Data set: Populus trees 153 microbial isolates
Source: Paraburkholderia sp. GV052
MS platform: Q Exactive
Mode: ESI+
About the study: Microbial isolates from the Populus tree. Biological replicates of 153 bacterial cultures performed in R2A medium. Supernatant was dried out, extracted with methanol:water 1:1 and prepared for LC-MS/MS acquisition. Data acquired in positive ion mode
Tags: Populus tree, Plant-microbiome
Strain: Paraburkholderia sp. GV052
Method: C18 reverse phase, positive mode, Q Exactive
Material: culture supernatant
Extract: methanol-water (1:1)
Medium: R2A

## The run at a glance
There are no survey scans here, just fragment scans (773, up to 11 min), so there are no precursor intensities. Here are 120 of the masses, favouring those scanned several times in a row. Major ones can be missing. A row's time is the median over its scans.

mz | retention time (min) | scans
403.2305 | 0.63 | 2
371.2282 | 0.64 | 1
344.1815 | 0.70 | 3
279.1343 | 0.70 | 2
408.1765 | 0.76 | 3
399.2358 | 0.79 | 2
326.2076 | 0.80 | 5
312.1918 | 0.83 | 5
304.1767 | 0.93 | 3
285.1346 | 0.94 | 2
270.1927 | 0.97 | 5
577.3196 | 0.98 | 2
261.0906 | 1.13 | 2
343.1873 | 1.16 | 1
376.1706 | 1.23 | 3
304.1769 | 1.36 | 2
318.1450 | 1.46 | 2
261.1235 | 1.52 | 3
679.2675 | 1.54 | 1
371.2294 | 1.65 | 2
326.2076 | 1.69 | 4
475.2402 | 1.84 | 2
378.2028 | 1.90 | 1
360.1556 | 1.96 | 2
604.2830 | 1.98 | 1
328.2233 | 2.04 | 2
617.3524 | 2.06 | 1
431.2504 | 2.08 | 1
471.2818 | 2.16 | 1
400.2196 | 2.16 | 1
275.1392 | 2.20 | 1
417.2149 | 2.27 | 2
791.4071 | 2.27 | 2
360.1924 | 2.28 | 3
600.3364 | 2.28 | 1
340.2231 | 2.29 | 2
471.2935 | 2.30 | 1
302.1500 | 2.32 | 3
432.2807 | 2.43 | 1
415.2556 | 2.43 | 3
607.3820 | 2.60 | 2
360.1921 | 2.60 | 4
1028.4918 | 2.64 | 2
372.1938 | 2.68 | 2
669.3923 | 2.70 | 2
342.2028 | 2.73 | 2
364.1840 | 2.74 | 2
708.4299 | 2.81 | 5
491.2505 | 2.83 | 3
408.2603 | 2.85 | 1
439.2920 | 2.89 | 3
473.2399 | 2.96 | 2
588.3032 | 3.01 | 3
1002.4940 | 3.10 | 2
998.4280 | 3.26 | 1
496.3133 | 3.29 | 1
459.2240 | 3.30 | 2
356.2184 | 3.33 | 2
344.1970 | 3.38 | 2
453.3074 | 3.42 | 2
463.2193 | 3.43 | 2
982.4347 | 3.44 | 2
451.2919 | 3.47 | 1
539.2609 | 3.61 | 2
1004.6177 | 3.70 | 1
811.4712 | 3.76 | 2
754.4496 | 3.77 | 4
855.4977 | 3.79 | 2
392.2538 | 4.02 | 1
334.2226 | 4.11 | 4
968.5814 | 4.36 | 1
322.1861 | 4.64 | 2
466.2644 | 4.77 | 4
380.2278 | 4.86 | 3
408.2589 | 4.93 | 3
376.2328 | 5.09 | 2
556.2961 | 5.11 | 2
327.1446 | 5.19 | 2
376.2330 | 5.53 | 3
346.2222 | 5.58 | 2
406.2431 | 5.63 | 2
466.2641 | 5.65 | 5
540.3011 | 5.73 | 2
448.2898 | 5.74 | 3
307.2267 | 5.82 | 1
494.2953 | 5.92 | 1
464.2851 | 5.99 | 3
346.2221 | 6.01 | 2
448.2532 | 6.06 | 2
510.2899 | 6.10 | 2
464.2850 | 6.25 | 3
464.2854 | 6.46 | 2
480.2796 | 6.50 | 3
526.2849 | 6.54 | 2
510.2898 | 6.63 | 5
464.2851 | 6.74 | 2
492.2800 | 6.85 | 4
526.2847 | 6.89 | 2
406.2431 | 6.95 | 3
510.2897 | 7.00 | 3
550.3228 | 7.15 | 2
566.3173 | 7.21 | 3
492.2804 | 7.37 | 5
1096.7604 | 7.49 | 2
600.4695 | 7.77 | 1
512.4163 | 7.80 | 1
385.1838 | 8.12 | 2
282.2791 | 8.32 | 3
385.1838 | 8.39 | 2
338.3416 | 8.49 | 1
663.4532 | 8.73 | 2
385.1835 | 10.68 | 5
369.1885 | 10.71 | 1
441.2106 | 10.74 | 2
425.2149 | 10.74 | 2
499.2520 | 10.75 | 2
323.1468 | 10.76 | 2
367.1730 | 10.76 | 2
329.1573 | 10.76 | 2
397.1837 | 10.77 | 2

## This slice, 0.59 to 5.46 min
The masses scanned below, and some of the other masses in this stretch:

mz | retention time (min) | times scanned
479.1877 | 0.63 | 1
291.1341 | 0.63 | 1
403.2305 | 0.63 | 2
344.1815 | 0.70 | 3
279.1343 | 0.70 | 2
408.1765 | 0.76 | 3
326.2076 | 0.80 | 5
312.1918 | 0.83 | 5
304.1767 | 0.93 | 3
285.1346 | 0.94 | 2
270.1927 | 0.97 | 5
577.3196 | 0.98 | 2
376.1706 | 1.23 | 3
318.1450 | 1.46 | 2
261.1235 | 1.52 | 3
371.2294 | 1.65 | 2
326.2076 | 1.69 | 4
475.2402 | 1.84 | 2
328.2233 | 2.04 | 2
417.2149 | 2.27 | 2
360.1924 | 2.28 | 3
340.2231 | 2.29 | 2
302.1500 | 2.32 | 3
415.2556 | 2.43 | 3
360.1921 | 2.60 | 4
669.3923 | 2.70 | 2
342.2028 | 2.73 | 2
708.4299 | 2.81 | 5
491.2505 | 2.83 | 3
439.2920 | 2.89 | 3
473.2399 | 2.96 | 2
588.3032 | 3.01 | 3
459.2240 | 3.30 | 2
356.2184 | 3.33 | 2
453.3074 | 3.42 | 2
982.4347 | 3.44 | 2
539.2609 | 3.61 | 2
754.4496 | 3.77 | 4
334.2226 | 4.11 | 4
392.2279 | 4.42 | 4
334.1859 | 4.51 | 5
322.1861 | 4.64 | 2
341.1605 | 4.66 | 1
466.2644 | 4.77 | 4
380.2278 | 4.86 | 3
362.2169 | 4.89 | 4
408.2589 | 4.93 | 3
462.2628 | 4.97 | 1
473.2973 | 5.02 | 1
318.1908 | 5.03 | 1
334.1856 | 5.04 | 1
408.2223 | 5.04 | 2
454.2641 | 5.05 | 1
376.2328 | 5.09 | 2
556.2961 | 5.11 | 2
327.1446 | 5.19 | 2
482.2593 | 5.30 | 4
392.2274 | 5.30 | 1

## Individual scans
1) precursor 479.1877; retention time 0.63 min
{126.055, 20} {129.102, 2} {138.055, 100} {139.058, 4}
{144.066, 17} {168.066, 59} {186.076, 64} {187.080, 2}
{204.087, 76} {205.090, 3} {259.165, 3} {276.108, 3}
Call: [M+H-H2O]+ of C19H32N2O13; probably (NAG)(NAM)-None, CC(=O)NC1C(OC2C(CO)OC(O)C(NC(C)=O)C2OC(C)C(=O)O)OC(CO)C(O)C1O or a near isomer. Confidence 0.81. Likely class: Organooxygen compounds.
Assigned peaks:
- 204.087 = C8H14NO5+
- 186.076 = C8H12NO4+
- 168.066 = C8H10NO3+
- 144.066 = C6H10NO3+
- 138.055 = C7H8NO2+
- 126.055 = C6H8NO2+
Chance of each structure:
- (NAG)(NAM)-None, CC(=O)NC1C(OC2C(CO)OC(O)C(NC(C)=O)C2OC(C)C(=O)O)OC(CO)C(O)C1O as [M+H-H2O]+ (0.48)
- (NAG)(anNAM)-None, CC(=O)NC1C(OC2C3COC(O3)C(NC(C)=O)C2OC(C)C(=O)O)OC(CO)C(O)C1O as [M+H]+ (0.07)
- beta-MurNAc-(1->4)-GlcpNAc, CC(=O)NC1C(O)OC(CO)C(OC2OC(CO)C(O)C(OC(C)C(=O)O)C2NC(C)=O)C1O as [M+H-H2O]+ (0.07)
- CC(=O)NC1C(OC(=O)C(C)OC2C(O)C(CO)OC(O)C2NC(C)=O)OC(CO)C(O)C1O as [M+H-H2O]+ (0.03)
- not listed (0.35)

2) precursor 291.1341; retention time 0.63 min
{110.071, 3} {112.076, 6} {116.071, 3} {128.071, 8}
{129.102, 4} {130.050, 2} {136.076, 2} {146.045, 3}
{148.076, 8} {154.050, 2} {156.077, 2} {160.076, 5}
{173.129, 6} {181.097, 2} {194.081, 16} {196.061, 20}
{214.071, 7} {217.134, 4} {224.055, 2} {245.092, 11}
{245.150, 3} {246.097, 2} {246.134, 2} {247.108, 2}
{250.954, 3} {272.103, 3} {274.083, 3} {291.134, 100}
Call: Likely formula C15H18N2O4 ([M+H]+, ion C15H19N2O4+). A better scan would help confirm this. Confidence 0.73.
Assigned peaks:
- 291.134 = C15H19N2O4+ precursor
- 247.108 = C13H15N2O3+ (C2H4O lost)
- 245.092 = C13H13N2O3+ (C2H6O lost)
- 217.134 = C13H17N2O+ (C2H2O3 lost)
- 196.061 = C9H10NO4+ (C6H9N lost)
- 194.081 = C10H12NO3+ (C5H7NO lost)
- 181.097 = C9H13N2O2+ (C6H6O2 lost)
- 160.076 = C10H10NO+ (C5H9NO3 lost)
- 154.050 = C7H8NO3+ (C8H11NO lost)
- 148.076 = C9H10NO+ (C6H9NO3 lost)
- 146.045 = C5H8NO4+ (C10H11N lost)
- 136.076 = C8H10NO+ (C7H9NO3 lost)
- 130.050 = C5H8NO3+ (C10H11NO lost)
- 129.102 = C6H13N2O+ (C9H6O3 lost)
- 128.071 = C6H10NO2+ (C9H9NO2 lost)
- 116.071 = C5H10NO2+ (C10H9NO2 lost)
- 112.076 = C6H10NO+ (C9H9NO3 lost)
Chance of each structure for C15H18N2O4 [M+H]+:
- 2-(butanoylamino)-3-(5-hydroxy-1H-indol-3-yl)propanoic acid, CCCC(=O)NC(Cc1c[nH]c2ccc(O)cc12)C(=O)O (0.31)
- not listed (0.69)

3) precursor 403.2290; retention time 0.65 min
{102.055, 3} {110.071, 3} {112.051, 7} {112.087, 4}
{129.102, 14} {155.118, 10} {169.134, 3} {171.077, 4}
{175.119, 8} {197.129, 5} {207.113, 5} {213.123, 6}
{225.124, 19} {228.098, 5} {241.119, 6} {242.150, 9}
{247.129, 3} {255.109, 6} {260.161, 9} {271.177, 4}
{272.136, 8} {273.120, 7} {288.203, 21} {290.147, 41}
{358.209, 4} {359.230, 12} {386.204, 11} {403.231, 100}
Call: Ion formula probably C16H31N6O6+. Another ion of the same compound would help confirm this. Confidence 0.54.
Assigned peaks:
- 403.231 = C16H31N6O6+ precursor
- 386.204 = C16H28N5O6+ (NH3 lost)
- 358.209 = C15H28N5O5+ (CH3NO lost)
- 290.147 = C10H20N5O5+ (C6H11NO lost)
- 288.203 = C12H26N5O3+ (C4H5NO3 lost)
- 273.120 = C10H17N4O5+ (C6H14N2O lost)
- 272.136 = C10H18N5O4+ (C6H13NO2 lost)
- 271.177 = C12H23N4O3+ (C4H8N2O3 lost)
- 260.161 = C11H22N3O4+ (C5H9N3O2 lost)
- 255.109 = C10H15N4O4+ (C6H16N2O2 lost)
- 247.129 = C10H19N2O5+ (C6H12N4O lost)
- 242.150 = C11H20N3O3+ (C5H11N3O3 lost)
- 241.119 = C11H17N2O4+ (C5H14N4O2 lost)
- 228.098 = C9H14N3O4+ (C7H17N3O2 lost)
- 225.124 = C11H17N2O3+ (C5H14N4O3 lost)
- 213.123 = C10H17N2O3+ (C6H14N4O3 lost)
- 207.113 = C11H15N2O2+ (C5H16N4O4 lost)
- 197.129 = C10H17N2O2+
- 175.119 = C6H15N4O2+
- 171.077 = C7H11N2O3+
- 169.134 = C9H17N2O+
- 155.118 = C8H15N2O+
- 129.102 = C6H13N2O+
- 112.087 = C5H10N3+
- 112.051 = C4H6N3O+
- 110.071 = C5H8N3+
- 102.055 = C4H8NO2+

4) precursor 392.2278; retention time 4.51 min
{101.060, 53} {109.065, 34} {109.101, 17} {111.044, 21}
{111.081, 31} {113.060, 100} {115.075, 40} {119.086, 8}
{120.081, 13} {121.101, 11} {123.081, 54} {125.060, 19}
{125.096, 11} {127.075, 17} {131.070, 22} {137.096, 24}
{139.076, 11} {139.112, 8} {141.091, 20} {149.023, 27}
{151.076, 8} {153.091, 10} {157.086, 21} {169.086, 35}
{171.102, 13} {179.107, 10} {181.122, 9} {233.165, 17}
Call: Likely formula C18H30O8 ([M+NH4]+, ion C18H34NO8+). Confidence 0.90.
Assigned peaks:
- 181.122 = C11H17O2+
- 179.107 = C11H15O2+
- 171.102 = C9H15O3+
- 169.086 = C9H13O3+
- 157.086 = C8H13O3+
- 153.091 = C9H13O2+
- 151.076 = C9H11O2+
- 149.023 = C8H5O3+
- 141.091 = C8H13O2+
- 139.112 = C9H15O+
- 139.076 = C8H11O2+
- 137.096 = C9H13O+
- 131.070 = C6H11O3+
- 127.075 = C7H11O2+
- 125.096 = C8H13O+
- 125.060 = C7H9O2+
- 123.081 = C8H11O+
- 121.101 = C9H13+
- 119.086 = C9H11+
- 115.075 = C6H11O2+
- 113.060 = C6H9O2+
- 111.081 = C7H11O+
- 111.044 = C6H7O2+
- 109.101 = C8H13+
- 109.065 = C7H9O+
- 101.060 = C5H9O2+

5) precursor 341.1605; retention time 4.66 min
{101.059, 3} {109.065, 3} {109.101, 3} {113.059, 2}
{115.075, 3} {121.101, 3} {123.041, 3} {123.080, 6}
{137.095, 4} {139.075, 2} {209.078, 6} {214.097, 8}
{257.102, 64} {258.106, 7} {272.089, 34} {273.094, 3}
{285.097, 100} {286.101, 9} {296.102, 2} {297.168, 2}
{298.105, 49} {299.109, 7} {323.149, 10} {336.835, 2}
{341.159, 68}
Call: Ion formula probably C18H21N4O3+. Confidence 0.65.
Assigned peaks:
- 341.159 = C18H21N4O3+ precursor
- 298.105 = C15H14N4O3+•
- 285.097 = C14H13N4O3+ (C4H8 lost)
- 214.097 = C12H12N3O+ (C6H9NO2 lost)
- 123.080 = C8H11O+

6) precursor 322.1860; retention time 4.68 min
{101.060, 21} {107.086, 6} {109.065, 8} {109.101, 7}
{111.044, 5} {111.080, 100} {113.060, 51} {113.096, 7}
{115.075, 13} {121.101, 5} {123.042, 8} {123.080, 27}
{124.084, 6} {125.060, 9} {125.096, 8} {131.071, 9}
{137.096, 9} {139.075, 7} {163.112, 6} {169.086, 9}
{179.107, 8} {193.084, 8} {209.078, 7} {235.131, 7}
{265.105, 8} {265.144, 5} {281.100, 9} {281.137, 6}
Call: Likely formula C14H24O7 ([M+NH4]+, ion C14H28NO7+). Confidence 0.89.
Assigned peaks:
- 179.107 = C11H15O2+
- 169.086 = C9H13O3+
- 163.112 = C11H15O+
- 139.075 = C8H11O2+
- 137.096 = C9H13O+
- 131.071 = C6H11O3+ (C8H17NO4 lost)
- 125.096 = C8H13O+ (C6H15NO6 lost)
- 125.060 = C7H9O2+
- 123.080 = C8H11O+
- 121.101 = C9H13+
- 115.075 = C6H11O2+
- 113.096 = C7H13O+
- 113.060 = C6H9O2+
- 111.080 = C7H11O+
- 111.044 = C6H7O2+
- 109.101 = C8H13+
- 109.065 = C7H9O+
- 107.086 = C8H11+
- 101.060 = C5H9O2+

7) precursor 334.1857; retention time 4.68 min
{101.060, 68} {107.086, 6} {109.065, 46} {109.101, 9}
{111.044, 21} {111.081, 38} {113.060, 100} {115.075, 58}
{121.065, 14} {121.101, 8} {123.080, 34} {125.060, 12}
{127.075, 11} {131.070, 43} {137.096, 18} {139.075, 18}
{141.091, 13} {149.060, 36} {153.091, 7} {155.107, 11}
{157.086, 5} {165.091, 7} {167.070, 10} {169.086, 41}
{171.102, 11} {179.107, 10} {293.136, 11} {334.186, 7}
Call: Likely formula C15H24O7 ([M+NH4]+, ion C15H28NO7+). Confidence 0.88.
Assigned peaks:
- 334.186 = C15H28NO7+ precursor
- 179.107 = C11H15O2+
- 171.102 = C9H15O3+ (C6H13NO4 lost)
- 169.086 = C9H13O3+ (C6H15NO4 lost)
- 167.070 = C9H11O3+
- 165.091 = C10H13O2+
- 157.086 = C8H13O3+ (C7H15NO4 lost)
- 155.107 = C9H15O2+ (C6H13NO5 lost)
- 153.091 = C9H13O2+ (C6H15NO5 lost)
- 149.060 = C9H9O2+
- 141.091 = C8H13O2+ (C7H15NO5 lost)
- 139.075 = C8H11O2+ (C7H17NO5 lost)
- 137.096 = C9H13O+ (C6H15NO6 lost)
- 131.070 = C6H11O3+
- 127.075 = C7H11O2+
- 125.060 = C7H9O2+
- 123.080 = C8H11O+
- 121.101 = C9H13+
- 121.065 = C8H9O+
- 115.075 = C6H11O2+
- 113.060 = C6H9O2+
- 111.081 = C7H11O+
- 111.044 = C6H7O2+
- 109.101 = C8H13+
- 109.065 = C7H9O+
- 107.086 = C8H11+
- 101.060 = C5H9O2+

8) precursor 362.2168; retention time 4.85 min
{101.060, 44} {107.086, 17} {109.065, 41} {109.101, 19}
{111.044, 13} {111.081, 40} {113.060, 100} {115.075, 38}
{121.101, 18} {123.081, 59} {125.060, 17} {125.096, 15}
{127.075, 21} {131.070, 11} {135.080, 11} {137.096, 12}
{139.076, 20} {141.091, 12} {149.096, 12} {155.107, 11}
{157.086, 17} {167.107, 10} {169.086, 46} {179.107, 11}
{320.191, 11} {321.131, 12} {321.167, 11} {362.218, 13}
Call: Likely formula C17H28O7 ([M+NH4]+, ion C17H32NO7+). Confidence 0.76.
Assigned peaks:
- 362.218 = C17H32NO7+ precursor
- 179.107 = C11H15O2+
- 169.086 = C9H13O3+ (C8H19NO4 lost)
- 167.107 = C10H15O2+ (C7H17NO5 lost)
- 157.086 = C8H13O3+
- 155.107 = C9H15O2+
- 149.096 = C10H13O+
- 141.091 = C8H13O2+
- 139.076 = C8H11O2+
- 137.096 = C9H13O+
- 135.080 = C9H11O+
- 131.070 = C6H11O3+
- 127.075 = C7H11O2+
- 125.096 = C8H13O+
- 125.060 = C7H9O2+
- 123.081 = C8H11O+
- 121.101 = C9H13+
- 115.075 = C6H11O2+
- 113.060 = C6H9O2+
- 111.081 = C7H11O+
- 111.044 = C6H7O2+
- 109.101 = C8H13+
- 109.065 = C7H9O+
- 107.086 = C8H11+
- 101.060 = C5H9O2+

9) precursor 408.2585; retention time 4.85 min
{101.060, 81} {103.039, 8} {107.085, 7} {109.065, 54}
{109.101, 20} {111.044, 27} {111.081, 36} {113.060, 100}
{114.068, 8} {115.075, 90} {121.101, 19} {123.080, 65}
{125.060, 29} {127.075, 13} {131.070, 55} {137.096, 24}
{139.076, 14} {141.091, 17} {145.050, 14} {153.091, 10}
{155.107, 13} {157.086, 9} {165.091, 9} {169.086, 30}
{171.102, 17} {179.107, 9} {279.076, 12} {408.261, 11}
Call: Likely formula C19H34O8 ([M+NH4]+, ion C19H38NO8+). Confidence 0.77.
Assigned peaks:
- 408.261 = C19H38NO8+ precursor
- 179.107 = C11H15O2+
- 171.102 = C9H15O3+
- 169.086 = C9H13O3+
- 165.091 = C10H13O2+
- 157.086 = C8H13O3+
- 155.107 = C9H15O2+
- 153.091 = C9H13O2+
- 145.050 = C6H9O4+
- 141.091 = C8H13O2+
- 139.076 = C8H11O2+
- 137.096 = C9H13O+
- 131.070 = C6H11O3+
- 127.075 = C7H11O2+
- 125.060 = C7H9O2+
- 123.080 = C8H11O+
- 121.101 = C9H13+
- 115.075 = C6H11O2+
- 113.060 = C6H9O2+
- 111.081 = C7H11O+
- 111.044 = C6H7O2+
- 109.101 = C8H13+
- 109.065 = C7H9O+
- 107.085 = C8H11+
- 103.039 = C4H7O3+
- 101.060 = C5H9O2+

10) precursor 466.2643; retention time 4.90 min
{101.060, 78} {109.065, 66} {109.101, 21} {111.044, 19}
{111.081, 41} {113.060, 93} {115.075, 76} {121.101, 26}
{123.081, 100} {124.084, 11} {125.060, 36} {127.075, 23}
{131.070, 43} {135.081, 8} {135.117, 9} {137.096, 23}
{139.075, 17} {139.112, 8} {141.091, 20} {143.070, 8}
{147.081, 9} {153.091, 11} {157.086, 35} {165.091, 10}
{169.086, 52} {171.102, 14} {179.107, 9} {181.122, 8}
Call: Likely formula C21H36O10 ([M+NH4]+, ion C21H40NO10+). Confidence 0.90.
Assigned peaks:
- 181.122 = C11H17O2+
- 179.107 = C11H15O2+
- 171.102 = C9H15O3+
- 169.086 = C9H13O3+
- 165.091 = C10H13O2+
- 157.086 = C8H13O3+
- 153.091 = C9H13O2+
- 147.081 = C10H11O+
- 143.070 = C7H11O3+
- 141.091 = C8H13O2+
- 139.112 = C9H15O+
- 139.075 = C8H11O2+
- 137.096 = C9H13O+
- 135.117 = C10H15+
- 135.081 = C9H11O+
- 131.070 = C6H11O3+
- 127.075 = C7H11O2+
- 125.060 = C7H9O2+
- 123.081 = C8H11O+
- 121.101 = C9H13+
- 115.075 = C6H11O2+
- 113.060 = C6H9O2+
- 111.081 = C7H11O+
- 111.044 = C6H7O2+
- 109.101 = C8H13+
- 109.065 = C7H9O+
- 101.060 = C5H9O2+

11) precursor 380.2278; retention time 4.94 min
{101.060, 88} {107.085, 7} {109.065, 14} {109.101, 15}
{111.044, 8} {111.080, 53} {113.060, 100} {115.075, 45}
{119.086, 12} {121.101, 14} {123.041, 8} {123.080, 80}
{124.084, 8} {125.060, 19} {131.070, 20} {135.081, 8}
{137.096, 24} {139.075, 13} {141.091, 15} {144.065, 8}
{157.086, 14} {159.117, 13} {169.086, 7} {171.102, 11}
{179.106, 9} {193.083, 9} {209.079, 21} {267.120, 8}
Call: Likely formula C17H30O8 ([M+NH4]+, ion C17H34NO8+). Confidence 0.84.
Assigned peaks:
- 179.106 = C11H15O2+
- 171.102 = C9H15O3+
- 169.086 = C9H13O3+
- 159.117 = C12H15+
- 157.086 = C8H13O3+
- 141.091 = C8H13O2+
- 139.075 = C8H11O2+
- 137.096 = C9H13O+
- 135.081 = C9H11O+
- 131.070 = C6H11O3+
- 125.060 = C7H9O2+
- 123.080 = C8H11O+
- 121.101 = C9H13+
- 119.086 = C9H11+
- 115.075 = C6H11O2+
- 113.060 = C6H9O2+
- 111.080 = C7H11O+
- 111.044 = C6H7O2+
- 109.101 = C8H13+
- 109.065 = C7H9O+
- 107.085 = C8H11+
- 101.060 = C5H9O2+

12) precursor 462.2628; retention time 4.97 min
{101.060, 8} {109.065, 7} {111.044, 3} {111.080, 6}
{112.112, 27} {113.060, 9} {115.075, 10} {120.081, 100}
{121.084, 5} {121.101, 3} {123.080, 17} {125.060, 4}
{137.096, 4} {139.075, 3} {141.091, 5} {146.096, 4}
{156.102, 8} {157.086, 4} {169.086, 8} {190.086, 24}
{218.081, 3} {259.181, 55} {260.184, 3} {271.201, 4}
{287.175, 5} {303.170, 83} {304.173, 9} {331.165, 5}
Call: Likely formula C24H35N3O6 ([M+H]+, ion C24H36N3O6+). Confidence 0.86. Likely class: Carboxylic acids and derivatives.
Assigned peaks:
- 331.165 = C18H23N2O4+ (C6H13NO2 lost)
- 303.170 = C17H23N2O3+ (C7H13NO3 lost)
- 287.175 = C17H23N2O2+ (C7H13NO4 lost)
- 271.201 = C14H27N2O3+ (C10H9NO3 lost)
- 259.181 = C16H23N2O+
- 190.086 = C11H12NO2+
- 169.086 = C9H13O3+
- 156.102 = C8H14NO2+
- 141.091 = C8H13O2+
- 125.060 = C7H9O2+
- 123.080 = C8H11O+
- 120.081 = C8H10N+
- 115.075 = C6H11O2+
- 113.060 = C6H9O2+
- 112.112 = C7H14N+
- 111.080 = C7H11O+
- 109.065 = C7H9O+
- 101.060 = C5H9O2+

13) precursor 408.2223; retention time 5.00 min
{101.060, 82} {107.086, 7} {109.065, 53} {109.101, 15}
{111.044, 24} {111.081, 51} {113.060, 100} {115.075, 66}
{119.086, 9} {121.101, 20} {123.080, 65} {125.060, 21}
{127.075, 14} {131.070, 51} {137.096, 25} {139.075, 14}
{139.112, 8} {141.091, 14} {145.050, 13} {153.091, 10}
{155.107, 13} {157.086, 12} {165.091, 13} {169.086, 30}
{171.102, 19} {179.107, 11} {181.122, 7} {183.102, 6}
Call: Likely formula C18H30O9 ([M+NH4]+, ion C18H34NO9+). Confidence 0.76.
Assigned peaks:
- 183.102 = C10H15O3+
- 181.122 = C11H17O2+
- 179.107 = C11H15O2+
- 171.102 = C9H15O3+
- 169.086 = C9H13O3+
- 165.091 = C10H13O2+
- 157.086 = C8H13O3+
- 155.107 = C9H15O2+
- 153.091 = C9H13O2+
- 145.050 = C6H9O4+
- 141.091 = C8H13O2+
- 139.112 = C9H15O+
- 139.075 = C8H11O2+
- 137.096 = C9H13O+
- 131.070 = C6H11O3+
- 127.075 = C7H11O2+
- 125.060 = C7H9O2+
- 123.080 = C8H11O+
- 121.101 = C9H13+
- 119.086 = C9H11+
- 115.075 = C6H11O2+
- 113.060 = C6H9O2+
- 111.081 = C7H11O+
- 111.044 = C6H7O2+
- 109.101 = C8H13+
- 109.065 = C7H9O+
- 107.086 = C8H11+
- 101.060 = C5H9O2+

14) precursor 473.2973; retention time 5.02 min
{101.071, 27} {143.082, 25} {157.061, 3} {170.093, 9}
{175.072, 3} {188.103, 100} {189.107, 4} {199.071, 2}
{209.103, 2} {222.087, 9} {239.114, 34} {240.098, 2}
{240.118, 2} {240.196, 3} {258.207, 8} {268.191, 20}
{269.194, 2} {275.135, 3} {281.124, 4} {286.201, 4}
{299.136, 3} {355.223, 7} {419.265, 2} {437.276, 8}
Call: Likely formula C22H40N4O7 ([M+H]+, ion C22H41N4O7+). Confidence 0.82.
Assigned peaks:
- 437.276 = C22H37N4O5+ (2 H2O lost)
- 355.223 = C18H31N2O5+ (C4H10N2O2 lost)
- 286.201 = C15H28NO4+ (C7H13N3O3 lost)
- 268.191 = C15H26NO3+
- 258.207 = C14H28NO3+
- 239.114 = C10H15N4O3+
- 222.087 = C10H12N3O3+
- 188.103 = C7H14N3O3+
- 170.093 = C7H12N3O2+
- 143.082 = C6H11N2O2+
- 101.071 = C4H9N2O+

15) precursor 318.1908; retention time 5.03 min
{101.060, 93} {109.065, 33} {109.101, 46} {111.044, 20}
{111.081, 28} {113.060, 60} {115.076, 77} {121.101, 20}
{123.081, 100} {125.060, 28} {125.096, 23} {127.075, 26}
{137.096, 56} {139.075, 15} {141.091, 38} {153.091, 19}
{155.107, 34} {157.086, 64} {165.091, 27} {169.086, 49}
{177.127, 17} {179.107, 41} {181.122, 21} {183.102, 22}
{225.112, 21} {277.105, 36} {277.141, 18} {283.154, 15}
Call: Likely formula C15H24O6 ([M+NH4]+, ion C15H28NO6+). Confidence 0.87.
Assigned peaks:
- 283.154 = C15H23O5+ (H2O + NH3 lost)
- 225.112 = C12H17O4+
- 183.102 = C10H15O3+ (C5H13NO3 lost)
- 181.122 = C11H17O2+ (C4H11NO4 lost)
- 177.127 = C12H17O+
- 169.086 = C9H13O3+ (C6H15NO3 lost)
- 165.091 = C10H13O2+
- 157.086 = C8H13O3+ (C7H15NO3 lost)
- 155.107 = C9H15O2+ (C6H13NO4 lost)
- 153.091 = C9H13O2+ (C6H15NO4 lost)
- 141.091 = C8H13O2+ (C7H15NO4 lost)
- 139.075 = C8H11O2+ (C7H17NO4 lost)
- 137.096 = C9H13O+ (C6H15NO5 lost)
- 127.075 = C7H11O2+ (C8H17NO4 lost)
- 125.096 = C8H13O+ (C7H15NO5 lost)
- 125.060 = C7H9O2+ (C8H19NO4 lost)
- 123.081 = C8H11O+ (C7H17NO5 lost)
- 121.101 = C9H13+ (C6H15NO6 lost)
- 115.076 = C6H11O2+
- 113.060 = C6H9O2+
- 111.081 = C7H11O+
- 111.044 = C6H7O2+
- 109.101 = C8H13+
- 109.065 = C7H9O+
- 101.060 = C5H9O2+

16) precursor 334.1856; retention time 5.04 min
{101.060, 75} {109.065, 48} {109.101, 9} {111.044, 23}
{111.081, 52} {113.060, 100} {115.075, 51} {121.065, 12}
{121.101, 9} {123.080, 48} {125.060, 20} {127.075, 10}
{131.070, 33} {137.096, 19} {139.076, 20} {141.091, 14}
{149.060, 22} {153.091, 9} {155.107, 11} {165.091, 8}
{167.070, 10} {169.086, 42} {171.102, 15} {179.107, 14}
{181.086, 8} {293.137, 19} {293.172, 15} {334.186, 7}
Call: Likely formula C15H24O7 ([M+NH4]+, ion C15H28NO7+). Confidence 0.88.
Assigned peaks:
- 334.186 = C15H28NO7+ precursor
- 181.086 = C10H13O3+
- 179.107 = C11H15O2+
- 171.102 = C9H15O3+ (C6H13NO4 lost)
- 169.086 = C9H13O3+ (C6H15NO4 lost)
- 167.070 = C9H11O3+
- 165.091 = C10H13O2+
- 155.107 = C9H15O2+ (C6H13NO5 lost)
- 153.091 = C9H13O2+ (C6H15NO5 lost)
- 149.060 = C9H9O2+
- 141.091 = C8H13O2+ (C7H15NO5 lost)
- 139.076 = C8H11O2+ (C7H17NO5 lost)
- 137.096 = C9H13O+ (C6H15NO6 lost)
- 131.070 = C6H11O3+
- 127.075 = C7H11O2+
- 125.060 = C7H9O2+
- 123.080 = C8H11O+
- 121.101 = C9H13+
- 121.065 = C8H9O+
- 115.075 = C6H11O2+
- 113.060 = C6H9O2+
- 111.081 = C7H11O+
- 111.044 = C6H7O2+
- 109.101 = C8H13+
- 109.065 = C7H9O+
- 101.060 = C5H9O2+

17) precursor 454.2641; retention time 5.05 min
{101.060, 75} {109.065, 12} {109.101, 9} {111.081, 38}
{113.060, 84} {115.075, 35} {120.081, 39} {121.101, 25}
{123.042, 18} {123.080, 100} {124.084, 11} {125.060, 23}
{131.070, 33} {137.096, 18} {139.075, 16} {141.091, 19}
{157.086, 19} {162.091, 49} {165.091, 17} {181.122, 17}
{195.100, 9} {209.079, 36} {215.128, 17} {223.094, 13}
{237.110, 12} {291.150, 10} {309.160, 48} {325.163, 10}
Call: Low-mass fragments fit 157.086 C8H13O3+, 141.091 C8H13O2+, 137.096 C9H13O+, 131.070 C6H11O3+, 125.060 C7H9O2+, 123.080 C8H11O+, 121.101 C9H13+, 120.081 C8H10N+, 115.075 C6H11O2+, 113.060 C6H9O2+, 111.081 C7H11O+, 109.101 C8H13+, 109.065 C7H9O+, 101.060 C5H9O2+. Often a marker: 120.081 (phenylalanine immonium); isomers are possible. No confident formula. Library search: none.

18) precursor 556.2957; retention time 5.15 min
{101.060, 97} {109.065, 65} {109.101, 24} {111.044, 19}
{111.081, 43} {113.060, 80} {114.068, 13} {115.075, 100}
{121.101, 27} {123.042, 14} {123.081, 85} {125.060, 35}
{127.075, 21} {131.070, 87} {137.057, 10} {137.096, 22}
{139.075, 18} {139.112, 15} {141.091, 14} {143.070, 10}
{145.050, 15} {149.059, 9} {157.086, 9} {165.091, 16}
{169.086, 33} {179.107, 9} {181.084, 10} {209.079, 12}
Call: Candidate ion formulas, none certain: C24H46NO13+ 0.81. The first would be C24H42O13 as [M+NH4]+. Under C24H46NO13+: assigned product ions: 179.107 C11H15O2+, 169.086 C9H13O3+, 165.091 C10H13O2+, 157.086 C8H13O3+, 149.059 C9H9O2+, 145.050 C6H9O4+, 143.070 C7H11O3+, 141.091 C8H13O2+, 139.112 C9H15O+, 139.075 C8H11O2+, 137.096 C9H13O+, 131.070 C6H11O3+, 127.075 C7H11O2+, 125.060 C7H9O2+, 123.081 C8H11O+, 121.101 C9H13+, 115.075 C6H11O2+, 113.060 C6H9O2+, 111.081 C7H11O+, 111.044 C6H7O2+, 109.101 C8H13+, 109.065 C7H9O+, 101.060 C5H9O2+. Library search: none.

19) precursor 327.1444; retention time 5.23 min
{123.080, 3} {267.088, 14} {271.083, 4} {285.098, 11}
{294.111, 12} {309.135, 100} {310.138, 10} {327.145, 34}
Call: Ion formula probably C17H19N4O3+. Confidence 0.85.
Assigned peaks:
- 327.145 = C17H19N4O3+ precursor
- 309.135 = C17H17N4O2+ (H2O lost)
- 294.111 = C16H14N4O2+•
- 285.098 = C14H13N4O3+ (C3H6 lost)
- 267.088 = C14H11N4O2+ (C3H8O lost)

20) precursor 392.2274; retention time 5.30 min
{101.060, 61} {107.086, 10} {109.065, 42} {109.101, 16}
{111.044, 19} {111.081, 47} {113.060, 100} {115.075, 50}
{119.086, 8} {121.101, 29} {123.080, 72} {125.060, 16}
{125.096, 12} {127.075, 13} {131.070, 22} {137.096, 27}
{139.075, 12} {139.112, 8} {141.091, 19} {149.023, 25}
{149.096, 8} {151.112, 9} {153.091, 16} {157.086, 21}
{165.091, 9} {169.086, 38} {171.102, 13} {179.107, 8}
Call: Likely formula C18H30O8 ([M+NH4]+, ion C18H34NO8+). Confidence 0.90.
Assigned peaks:
- 179.107 = C11H15O2+
- 171.102 = C9H15O3+
- 169.086 = C9H13O3+
- 165.091 = C10H13O2+
- 157.086 = C8H13O3+
- 153.091 = C9H13O2+
- 151.112 = C10H15O+
- 149.096 = C10H13O+
- 149.023 = C8H5O3+
- 141.091 = C8H13O2+
- 139.112 = C9H15O+
- 139.075 = C8H11O2+
- 137.096 = C9H13O+
- 131.070 = C6H11O3+
- 127.075 = C7H11O2+
- 125.096 = C8H13O+
- 125.060 = C7H9O2+
- 123.080 = C8H11O+
- 121.101 = C9H13+
- 119.086 = C9H11+
- 115.075 = C6H11O2+
- 113.060 = C6H9O2+
- 111.081 = C7H11O+
- 111.044 = C6H7O2+
- 109.101 = C8H13+
- 109.065 = C7H9O+
- 107.086 = C8H11+
- 101.060 = C5H9O2+

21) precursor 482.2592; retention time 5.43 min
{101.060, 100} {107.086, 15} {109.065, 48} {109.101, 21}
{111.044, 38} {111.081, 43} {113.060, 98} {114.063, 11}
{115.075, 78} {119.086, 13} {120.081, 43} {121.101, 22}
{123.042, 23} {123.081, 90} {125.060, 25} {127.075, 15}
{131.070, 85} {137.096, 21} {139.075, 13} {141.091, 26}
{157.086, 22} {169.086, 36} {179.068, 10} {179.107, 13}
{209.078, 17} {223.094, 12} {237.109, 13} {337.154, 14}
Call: Candidate ion formulas, none certain: C21H40NO11+ 0.78. The first would be C21H36O11 as [M+NH4]+. Under C21H40NO11+: peaks explained: 179.107 C11H15O2+, 169.086 C9H13O3+, 157.086 C8H13O3+, 141.091 C8H13O2+, 139.075 C8H11O2+, 137.096 C9H13O+, 131.070 C6H11O3+, 127.075 C7H11O2+, 125.060 C7H9O2+, 123.081 C8H11O+, 121.101 C9H13+, 119.086 C9H11+, 115.075 C6H11O2+, 113.060 C6H9O2+, 111.081 C7H11O+, 111.044 C6H7O2+, 109.101 C8H13+, 109.065 C7H9O+, 107.086 C8H11+, 101.060 C5H9O2+. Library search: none.

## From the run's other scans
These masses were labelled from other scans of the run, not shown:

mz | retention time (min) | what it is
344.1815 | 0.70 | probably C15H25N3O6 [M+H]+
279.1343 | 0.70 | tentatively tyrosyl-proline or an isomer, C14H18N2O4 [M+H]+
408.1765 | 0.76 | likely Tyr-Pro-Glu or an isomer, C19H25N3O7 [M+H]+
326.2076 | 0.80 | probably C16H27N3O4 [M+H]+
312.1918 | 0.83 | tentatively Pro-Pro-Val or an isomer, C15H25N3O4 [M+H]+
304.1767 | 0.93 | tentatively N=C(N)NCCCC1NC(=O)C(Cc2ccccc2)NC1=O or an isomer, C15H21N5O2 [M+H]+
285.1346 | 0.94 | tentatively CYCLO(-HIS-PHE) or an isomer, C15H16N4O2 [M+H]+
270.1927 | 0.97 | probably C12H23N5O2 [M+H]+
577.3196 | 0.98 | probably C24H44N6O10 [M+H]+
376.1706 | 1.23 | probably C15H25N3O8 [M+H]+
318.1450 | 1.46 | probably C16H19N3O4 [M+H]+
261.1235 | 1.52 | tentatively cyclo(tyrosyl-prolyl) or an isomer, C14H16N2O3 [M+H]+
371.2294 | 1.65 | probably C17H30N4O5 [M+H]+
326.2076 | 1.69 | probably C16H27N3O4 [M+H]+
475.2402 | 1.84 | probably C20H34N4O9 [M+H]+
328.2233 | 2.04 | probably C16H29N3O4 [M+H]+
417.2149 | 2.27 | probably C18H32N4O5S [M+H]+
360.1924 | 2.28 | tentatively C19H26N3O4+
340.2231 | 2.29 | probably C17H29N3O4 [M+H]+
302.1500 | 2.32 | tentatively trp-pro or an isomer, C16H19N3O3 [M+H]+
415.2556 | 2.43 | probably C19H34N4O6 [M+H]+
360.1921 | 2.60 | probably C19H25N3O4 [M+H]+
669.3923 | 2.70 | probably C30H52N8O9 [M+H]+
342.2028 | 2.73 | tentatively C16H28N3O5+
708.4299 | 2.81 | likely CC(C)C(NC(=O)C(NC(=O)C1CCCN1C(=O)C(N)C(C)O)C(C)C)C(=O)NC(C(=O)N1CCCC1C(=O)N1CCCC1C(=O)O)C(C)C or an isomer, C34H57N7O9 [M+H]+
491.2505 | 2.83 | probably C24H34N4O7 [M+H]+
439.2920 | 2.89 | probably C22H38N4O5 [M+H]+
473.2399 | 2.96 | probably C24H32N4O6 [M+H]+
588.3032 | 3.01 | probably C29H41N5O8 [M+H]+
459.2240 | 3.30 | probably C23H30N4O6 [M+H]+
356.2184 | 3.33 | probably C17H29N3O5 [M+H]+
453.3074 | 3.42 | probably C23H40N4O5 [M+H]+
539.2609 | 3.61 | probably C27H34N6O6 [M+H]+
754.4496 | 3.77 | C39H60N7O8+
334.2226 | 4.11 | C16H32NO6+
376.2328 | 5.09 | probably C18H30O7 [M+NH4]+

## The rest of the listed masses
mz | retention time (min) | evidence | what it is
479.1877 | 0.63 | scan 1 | likely (NAG)(NAM)-None or an isomer, C19H32N2O13 [M+H-H2O]+
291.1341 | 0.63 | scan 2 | probably C15H18N2O4 [M+H]+
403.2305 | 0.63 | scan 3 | tentatively C16H31N6O6+
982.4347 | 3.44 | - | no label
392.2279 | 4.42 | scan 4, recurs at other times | probably C18H30O8 [M+NH4]+ (perhaps background, or a peak's tail)
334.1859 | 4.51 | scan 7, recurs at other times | probably C15H24O7 [M+NH4]+ (perhaps background, or a peak's tail)
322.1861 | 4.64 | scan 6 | probably C14H24O7 [M+NH4]+
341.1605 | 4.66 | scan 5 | tentatively C18H21N4O3+
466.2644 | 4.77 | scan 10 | probably C21H36O10 [M+NH4]+
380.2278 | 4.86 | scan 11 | probably C17H30O8 [M+NH4]+
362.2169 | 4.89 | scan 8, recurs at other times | probably C17H28O7 [M+NH4]+ (perhaps background, or a peak's tail)
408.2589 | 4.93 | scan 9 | probably C19H34O8 [M+NH4]+
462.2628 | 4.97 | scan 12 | probably C24H35N3O6 [M+H]+
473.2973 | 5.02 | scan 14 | probably C22H40N4O7 [M+H]+
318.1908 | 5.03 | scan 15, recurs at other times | probably C15H24O6 [M+NH4]+ (perhaps background, or a peak's tail)
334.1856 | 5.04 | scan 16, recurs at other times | probably C15H24O7 [M+NH4]+ (perhaps background, or a peak's tail)
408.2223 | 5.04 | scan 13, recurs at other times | probably C18H30O9 [M+NH4]+ (perhaps background, or a peak's tail)
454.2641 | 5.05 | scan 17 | no label
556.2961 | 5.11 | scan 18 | no label
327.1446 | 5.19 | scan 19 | tentatively C17H19N4O3+
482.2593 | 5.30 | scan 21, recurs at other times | no label (perhaps background, or a peak's tail)
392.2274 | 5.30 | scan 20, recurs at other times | probably C18H30O8 [M+NH4]+ (perhaps background, or a peak's tail)